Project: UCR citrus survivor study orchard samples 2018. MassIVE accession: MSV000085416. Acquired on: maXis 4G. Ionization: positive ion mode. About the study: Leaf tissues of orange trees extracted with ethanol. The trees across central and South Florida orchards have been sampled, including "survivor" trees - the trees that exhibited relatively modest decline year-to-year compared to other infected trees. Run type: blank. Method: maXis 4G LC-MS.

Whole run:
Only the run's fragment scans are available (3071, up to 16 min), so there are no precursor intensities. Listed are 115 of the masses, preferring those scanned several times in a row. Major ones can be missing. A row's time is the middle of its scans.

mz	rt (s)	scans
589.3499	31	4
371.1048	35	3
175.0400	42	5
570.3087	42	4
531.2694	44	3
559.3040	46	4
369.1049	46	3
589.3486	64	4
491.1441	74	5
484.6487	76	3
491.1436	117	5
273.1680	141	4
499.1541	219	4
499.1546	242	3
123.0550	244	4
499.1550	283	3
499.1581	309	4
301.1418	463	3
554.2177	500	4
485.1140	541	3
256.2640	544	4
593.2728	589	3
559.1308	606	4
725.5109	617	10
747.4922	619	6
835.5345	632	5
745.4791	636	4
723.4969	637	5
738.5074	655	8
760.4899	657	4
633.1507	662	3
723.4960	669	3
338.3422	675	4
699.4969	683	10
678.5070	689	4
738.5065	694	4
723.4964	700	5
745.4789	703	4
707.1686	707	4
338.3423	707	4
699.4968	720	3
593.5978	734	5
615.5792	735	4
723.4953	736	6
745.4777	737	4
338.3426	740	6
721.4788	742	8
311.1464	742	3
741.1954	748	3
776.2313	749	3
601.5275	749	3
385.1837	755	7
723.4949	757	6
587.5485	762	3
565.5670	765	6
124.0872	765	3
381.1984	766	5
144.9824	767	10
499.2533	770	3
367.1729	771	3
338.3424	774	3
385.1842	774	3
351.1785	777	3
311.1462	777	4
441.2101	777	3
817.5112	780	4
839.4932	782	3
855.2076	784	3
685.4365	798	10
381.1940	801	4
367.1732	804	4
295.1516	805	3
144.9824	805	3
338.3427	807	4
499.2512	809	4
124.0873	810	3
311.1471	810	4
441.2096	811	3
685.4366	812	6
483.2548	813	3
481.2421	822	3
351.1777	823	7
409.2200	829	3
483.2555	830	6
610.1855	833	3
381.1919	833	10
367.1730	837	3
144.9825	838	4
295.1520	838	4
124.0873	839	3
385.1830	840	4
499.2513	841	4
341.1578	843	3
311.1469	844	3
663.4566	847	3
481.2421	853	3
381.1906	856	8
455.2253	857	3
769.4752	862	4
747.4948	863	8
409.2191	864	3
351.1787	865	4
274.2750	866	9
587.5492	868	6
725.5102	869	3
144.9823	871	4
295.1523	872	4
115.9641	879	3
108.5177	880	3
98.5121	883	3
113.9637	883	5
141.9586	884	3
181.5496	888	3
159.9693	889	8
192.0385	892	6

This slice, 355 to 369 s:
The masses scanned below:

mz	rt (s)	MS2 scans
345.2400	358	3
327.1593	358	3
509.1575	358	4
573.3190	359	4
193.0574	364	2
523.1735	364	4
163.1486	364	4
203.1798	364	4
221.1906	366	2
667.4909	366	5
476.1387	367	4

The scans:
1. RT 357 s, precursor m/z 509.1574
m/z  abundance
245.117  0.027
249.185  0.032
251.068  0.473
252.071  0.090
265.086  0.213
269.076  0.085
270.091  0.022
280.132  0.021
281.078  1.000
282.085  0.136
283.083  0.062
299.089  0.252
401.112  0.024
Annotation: Ion C29H26NaO7+, likely [M+Na]+ of C29H26O7; structure open. This scan alone may not settle the call. Confidence 0.86.
Fragment ions: 299.089: C15H16NaO5+ | 281.078: C15H14NaO4+ | 265.086: C17H13O3+ | 251.068: C14H12NaO3+

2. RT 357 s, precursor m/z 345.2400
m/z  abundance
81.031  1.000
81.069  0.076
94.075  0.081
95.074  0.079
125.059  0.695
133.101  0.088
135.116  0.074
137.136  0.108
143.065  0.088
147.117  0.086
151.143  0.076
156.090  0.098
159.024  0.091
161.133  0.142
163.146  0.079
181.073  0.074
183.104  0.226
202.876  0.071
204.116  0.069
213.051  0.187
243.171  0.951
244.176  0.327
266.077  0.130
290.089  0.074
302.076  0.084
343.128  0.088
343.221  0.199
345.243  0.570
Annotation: Fragments with one fitting formula: 161.133 C12H17+, 147.117 C11H15+, 133.101 C10H13+.

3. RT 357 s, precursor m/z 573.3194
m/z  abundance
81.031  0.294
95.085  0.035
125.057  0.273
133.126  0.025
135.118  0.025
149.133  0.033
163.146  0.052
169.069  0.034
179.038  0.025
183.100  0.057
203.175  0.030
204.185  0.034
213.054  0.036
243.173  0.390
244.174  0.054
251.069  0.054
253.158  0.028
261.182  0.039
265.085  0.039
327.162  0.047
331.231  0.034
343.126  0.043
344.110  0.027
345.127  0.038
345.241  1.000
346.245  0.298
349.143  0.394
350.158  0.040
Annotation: Tentative composition C34H46NaO6+. Confidence 0.57.
Fragment ions: 345.241: C20H34NaO3+ | 251.069: C14H12NaO3+ | 183.100: C8H16NaO3+ | 125.057: C5H10NaO2+ | 81.031: C3H6NaO+

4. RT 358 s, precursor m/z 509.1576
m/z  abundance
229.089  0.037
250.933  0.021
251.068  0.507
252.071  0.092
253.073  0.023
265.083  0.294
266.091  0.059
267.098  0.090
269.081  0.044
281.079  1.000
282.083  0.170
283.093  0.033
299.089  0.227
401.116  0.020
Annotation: Ion C29H26NaO7+, likely [M+Na]+ of C29H26O7; structure open. This scan alone may not settle the call. Confidence 0.86.
Fragment ions: 299.089: C15H16NaO5+ | 281.079: C15H14NaO4+ | 269.081: C16H13O4+ | 265.083: C15H14NaO3+ | 251.068: C14H12NaO3+

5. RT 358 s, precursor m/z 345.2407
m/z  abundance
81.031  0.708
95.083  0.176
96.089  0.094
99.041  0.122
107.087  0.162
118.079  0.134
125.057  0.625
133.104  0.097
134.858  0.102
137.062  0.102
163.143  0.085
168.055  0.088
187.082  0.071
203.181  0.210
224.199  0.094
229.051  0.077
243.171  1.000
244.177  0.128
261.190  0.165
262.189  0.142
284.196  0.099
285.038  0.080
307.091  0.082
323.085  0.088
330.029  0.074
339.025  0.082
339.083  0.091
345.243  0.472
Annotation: Tentative composition C20H34NaO3+. Confidence 0.80.
Fragment ions: 345.243: precursor | 243.171: C15H24NaO+ loss of C5H10O2 | 125.057: C5H10NaO2+ | 99.041: C3H8NaO2+ | 81.031: C3H6NaO+

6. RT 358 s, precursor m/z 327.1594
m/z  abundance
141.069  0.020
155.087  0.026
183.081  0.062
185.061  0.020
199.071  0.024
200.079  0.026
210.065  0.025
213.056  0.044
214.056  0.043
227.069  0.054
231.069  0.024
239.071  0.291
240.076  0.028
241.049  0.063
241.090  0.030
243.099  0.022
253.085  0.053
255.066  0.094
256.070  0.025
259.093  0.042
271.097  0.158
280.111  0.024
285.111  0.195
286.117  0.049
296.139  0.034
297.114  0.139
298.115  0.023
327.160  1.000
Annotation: Ion C20H23O4+, likely [M+H]+ of C20H22O4; structure open. This scan alone may not settle the call. Confidence 0.92.
Ranked candidates for C20H22O4 [M+H]+: Dentatin, C=CC(C)(C)c1c2c(c(OC)c3ccc(=O)oc13)C=CC(C)(C)O2, p=0.09 | C=CC(C)(C)c1c(OC)c2c(c3ccc(=O)oc13)OC(C)(C)C=C2, p=0.07 | something else, p=0.84
Fragment ions: 327.160: precursor | 297.114: C18H17O4+ loss of C2H6 | 271.097: C16H15O4+ loss of C4H8 | 255.066: C15H11O4+ loss of C5H12 | 241.049: C14H9O4+ loss of C6H14 | 239.071: C15H11O3+ loss of C5H12O | 185.061: C12H9O2+ loss of C8H14O2 | 183.081: C13H11O+ loss of C7H12O3

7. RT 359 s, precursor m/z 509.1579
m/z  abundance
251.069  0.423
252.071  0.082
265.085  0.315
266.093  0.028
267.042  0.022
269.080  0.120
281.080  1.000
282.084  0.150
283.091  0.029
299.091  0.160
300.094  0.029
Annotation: Ion C29H26NaO7+, likely [M+Na]+ of C29H26O7; structure open. This scan alone may not settle the call. Confidence 0.86.
Fragment ions: 269.080: C16H13O4+ | 251.069: C14H12NaO3+

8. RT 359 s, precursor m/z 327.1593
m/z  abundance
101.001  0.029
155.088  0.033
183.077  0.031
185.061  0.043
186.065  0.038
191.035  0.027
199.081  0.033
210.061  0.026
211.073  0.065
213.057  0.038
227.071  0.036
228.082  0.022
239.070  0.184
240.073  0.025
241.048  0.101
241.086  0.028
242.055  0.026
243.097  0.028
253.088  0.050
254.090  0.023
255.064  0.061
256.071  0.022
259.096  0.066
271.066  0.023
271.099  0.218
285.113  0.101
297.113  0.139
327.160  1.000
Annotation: Composition C20H23O4+; not identified further. This scan alone may not settle the call.

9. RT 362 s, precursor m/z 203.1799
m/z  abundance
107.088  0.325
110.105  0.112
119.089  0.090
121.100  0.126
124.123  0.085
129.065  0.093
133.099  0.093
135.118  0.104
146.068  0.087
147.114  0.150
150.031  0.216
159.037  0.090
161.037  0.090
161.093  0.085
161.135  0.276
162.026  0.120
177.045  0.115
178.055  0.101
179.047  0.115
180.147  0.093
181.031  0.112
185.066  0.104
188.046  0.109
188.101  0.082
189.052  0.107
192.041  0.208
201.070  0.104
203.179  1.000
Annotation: Tentative composition C15H23+. Some main peaks are unassigned, so the spectrum may be mixed.

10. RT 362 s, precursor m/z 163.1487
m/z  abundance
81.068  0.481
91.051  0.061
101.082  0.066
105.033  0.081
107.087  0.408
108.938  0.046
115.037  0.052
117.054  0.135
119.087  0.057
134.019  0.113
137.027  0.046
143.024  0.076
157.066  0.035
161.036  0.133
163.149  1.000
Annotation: Composition C12H19+; not identified further. This scan alone may not settle the call.

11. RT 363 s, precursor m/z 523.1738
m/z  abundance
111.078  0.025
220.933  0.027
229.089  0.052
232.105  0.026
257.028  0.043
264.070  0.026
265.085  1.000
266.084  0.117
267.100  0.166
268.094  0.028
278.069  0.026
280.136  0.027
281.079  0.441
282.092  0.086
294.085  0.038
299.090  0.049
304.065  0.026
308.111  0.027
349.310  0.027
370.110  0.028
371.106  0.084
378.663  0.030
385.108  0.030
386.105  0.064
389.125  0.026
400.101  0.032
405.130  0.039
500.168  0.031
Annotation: Ion C30H28NaO7+, likely [M+Na]+ of C30H28O7; structure open. This scan alone may not settle the call. Confidence 0.72.
Fragment ions: 299.090: C15H16NaO5+ | 281.079: C15H14NaO4+ | 267.100: C15H16NaO3+

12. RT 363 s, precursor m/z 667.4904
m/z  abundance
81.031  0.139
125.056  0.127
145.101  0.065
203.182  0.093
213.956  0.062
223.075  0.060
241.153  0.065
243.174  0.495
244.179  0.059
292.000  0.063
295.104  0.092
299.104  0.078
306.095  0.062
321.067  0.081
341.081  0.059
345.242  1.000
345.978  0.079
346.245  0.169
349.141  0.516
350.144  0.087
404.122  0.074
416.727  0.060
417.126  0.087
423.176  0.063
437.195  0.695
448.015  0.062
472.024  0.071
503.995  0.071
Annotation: Tentative composition C40H68NaO6+. This scan alone may not settle the call. Confidence 0.73.
Fragment ions: 243.174: C17H23O+ | 223.075: C15H11O2+ | 145.101: C11H13+ | 81.031: C3H6NaO+

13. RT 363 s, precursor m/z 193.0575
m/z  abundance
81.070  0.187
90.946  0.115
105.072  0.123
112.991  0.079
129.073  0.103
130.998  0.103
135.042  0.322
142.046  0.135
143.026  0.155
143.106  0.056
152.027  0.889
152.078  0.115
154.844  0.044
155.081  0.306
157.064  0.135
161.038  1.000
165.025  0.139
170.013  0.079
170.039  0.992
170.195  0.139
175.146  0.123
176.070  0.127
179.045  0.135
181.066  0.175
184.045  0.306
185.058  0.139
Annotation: Losses from the precursor: C2H4 to 165.025.

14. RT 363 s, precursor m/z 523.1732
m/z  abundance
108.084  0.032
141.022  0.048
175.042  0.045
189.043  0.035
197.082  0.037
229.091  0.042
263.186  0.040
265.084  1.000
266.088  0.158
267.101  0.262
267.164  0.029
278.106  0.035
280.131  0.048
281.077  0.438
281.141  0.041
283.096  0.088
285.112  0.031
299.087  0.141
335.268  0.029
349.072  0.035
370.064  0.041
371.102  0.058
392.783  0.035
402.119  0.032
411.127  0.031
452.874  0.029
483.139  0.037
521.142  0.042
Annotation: Ion C30H28NaO7+, likely [M+Na]+ of C30H28O7; structure open. This scan alone may not settle the call. Confidence 0.76.
Fragment ions: 281.077: C15H14NaO4+ | 267.101: C17H15O3+ | 265.084: C15H14NaO3+

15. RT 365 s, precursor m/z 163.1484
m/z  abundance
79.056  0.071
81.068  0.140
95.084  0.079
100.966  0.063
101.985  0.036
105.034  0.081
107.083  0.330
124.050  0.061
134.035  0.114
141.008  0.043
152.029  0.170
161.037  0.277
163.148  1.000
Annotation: Tentative composition C12H19+. Some main peaks are unassigned, so the spectrum may be mixed.

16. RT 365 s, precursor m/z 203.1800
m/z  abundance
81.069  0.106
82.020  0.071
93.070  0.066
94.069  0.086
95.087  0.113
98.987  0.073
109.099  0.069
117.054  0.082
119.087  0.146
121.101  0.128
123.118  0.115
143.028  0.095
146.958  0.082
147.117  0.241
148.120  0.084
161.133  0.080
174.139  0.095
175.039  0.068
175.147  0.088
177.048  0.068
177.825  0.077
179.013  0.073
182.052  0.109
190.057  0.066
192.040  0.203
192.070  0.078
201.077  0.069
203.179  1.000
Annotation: Tentative composition C15H23+.

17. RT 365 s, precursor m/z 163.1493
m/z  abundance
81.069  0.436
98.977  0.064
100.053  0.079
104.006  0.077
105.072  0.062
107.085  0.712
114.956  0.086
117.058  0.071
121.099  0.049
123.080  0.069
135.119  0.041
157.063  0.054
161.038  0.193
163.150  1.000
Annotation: Fragments with one fitting formula: 107.085 C8H11+, 81.069 C6H9+.

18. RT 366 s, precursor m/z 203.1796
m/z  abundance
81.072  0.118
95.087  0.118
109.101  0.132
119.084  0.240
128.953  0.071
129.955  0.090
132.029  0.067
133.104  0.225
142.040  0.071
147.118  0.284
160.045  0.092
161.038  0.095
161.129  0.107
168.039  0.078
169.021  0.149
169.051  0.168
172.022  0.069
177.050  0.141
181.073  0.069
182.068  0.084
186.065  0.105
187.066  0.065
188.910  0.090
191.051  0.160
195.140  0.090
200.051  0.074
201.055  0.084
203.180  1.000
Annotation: Losses from the precursor: C4H8 to 147.118. Fragments with one fitting formula: 109.101 C8H13+.

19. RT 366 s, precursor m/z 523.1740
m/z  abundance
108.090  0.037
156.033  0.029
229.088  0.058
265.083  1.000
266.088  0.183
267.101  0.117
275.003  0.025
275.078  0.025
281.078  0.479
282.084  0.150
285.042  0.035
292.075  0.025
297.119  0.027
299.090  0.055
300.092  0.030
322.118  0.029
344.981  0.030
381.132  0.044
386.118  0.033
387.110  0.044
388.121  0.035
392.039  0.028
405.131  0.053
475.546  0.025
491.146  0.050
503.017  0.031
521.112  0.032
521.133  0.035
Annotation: Tentative composition C30H28NaO7+. This scan alone may not settle the call. Confidence 0.69.
Fragment ions: 491.146: C29H24NaO6+ loss of CH4O | 405.131: C22H22NaO6+ loss of C8H6O | 281.078: C15H14NaO4+ | 265.083: C15H14NaO3+

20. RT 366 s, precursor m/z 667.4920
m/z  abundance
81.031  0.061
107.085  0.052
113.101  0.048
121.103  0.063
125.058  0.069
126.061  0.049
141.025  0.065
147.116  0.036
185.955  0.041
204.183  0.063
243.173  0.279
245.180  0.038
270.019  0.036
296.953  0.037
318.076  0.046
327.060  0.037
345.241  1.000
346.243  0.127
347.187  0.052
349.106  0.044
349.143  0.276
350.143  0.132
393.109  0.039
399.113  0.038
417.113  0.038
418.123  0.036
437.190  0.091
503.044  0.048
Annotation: Tentative composition C40H68NaO6+. Confidence 0.54.
Fragment ions: 347.187: C20H27O5+ | 243.173: C15H24NaO+ | 125.058: C5H10NaO2+ | 107.085: C8H11+ | 81.031: C3H6NaO+

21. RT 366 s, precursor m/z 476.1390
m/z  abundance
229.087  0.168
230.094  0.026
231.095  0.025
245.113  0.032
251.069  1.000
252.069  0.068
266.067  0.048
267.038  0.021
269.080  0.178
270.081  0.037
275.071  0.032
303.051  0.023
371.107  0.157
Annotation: Not annotated.

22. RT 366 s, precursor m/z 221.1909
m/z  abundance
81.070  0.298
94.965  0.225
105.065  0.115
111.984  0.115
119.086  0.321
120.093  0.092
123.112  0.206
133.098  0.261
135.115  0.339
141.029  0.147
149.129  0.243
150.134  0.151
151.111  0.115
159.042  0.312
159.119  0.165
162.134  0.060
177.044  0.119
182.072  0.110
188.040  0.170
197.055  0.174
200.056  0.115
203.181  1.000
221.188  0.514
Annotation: Losses from the precursor: H2O to 203.181. Fragments with one fitting formula: 119.086 C9H11+, 81.070 C6H9+.

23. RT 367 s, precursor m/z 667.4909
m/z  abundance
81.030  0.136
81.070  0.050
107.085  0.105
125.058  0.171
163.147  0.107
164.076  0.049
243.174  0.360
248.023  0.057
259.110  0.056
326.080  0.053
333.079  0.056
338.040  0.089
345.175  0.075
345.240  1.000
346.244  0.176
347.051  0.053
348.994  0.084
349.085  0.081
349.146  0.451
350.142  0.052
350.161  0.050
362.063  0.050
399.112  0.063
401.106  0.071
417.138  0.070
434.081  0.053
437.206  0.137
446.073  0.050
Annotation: Tentative composition C40H68NaO6+. This scan alone may not settle the call. Confidence 0.73.
Fragment ions: 345.240: C20H34NaO3+ | 243.174: C17H23O+ | 125.058: C5H10NaO2+ | 81.070: C6H9+

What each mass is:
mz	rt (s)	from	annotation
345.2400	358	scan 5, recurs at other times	tentatively C20H34NaO3+ (perhaps background, or a peak's tail)
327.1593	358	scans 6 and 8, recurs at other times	probably C20H22O4 [M+H]+ (perhaps background, or a peak's tail)
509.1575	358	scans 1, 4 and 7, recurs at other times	probably C29H26O7 [M+Na]+ (perhaps background, or a peak's tail)
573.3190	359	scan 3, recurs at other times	tentatively C34H46NaO6+ (perhaps background, or a peak's tail)
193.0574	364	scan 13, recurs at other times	unknown (perhaps background, or a peak's tail)
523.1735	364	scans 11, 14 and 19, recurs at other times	probably C30H28O7 [M+Na]+ (perhaps background, or a peak's tail)
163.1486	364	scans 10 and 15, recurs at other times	probably C12H19+ (perhaps background, or a peak's tail)
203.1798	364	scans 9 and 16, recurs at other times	tentatively C15H23+ (the spectrum may be mixed) (perhaps background, or a peak's tail)
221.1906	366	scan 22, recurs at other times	unknown (perhaps background, or a peak's tail)
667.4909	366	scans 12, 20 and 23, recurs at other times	tentatively C40H68NaO6+ (perhaps background, or a peak's tail)
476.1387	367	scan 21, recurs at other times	unknown (perhaps background, or a peak's tail)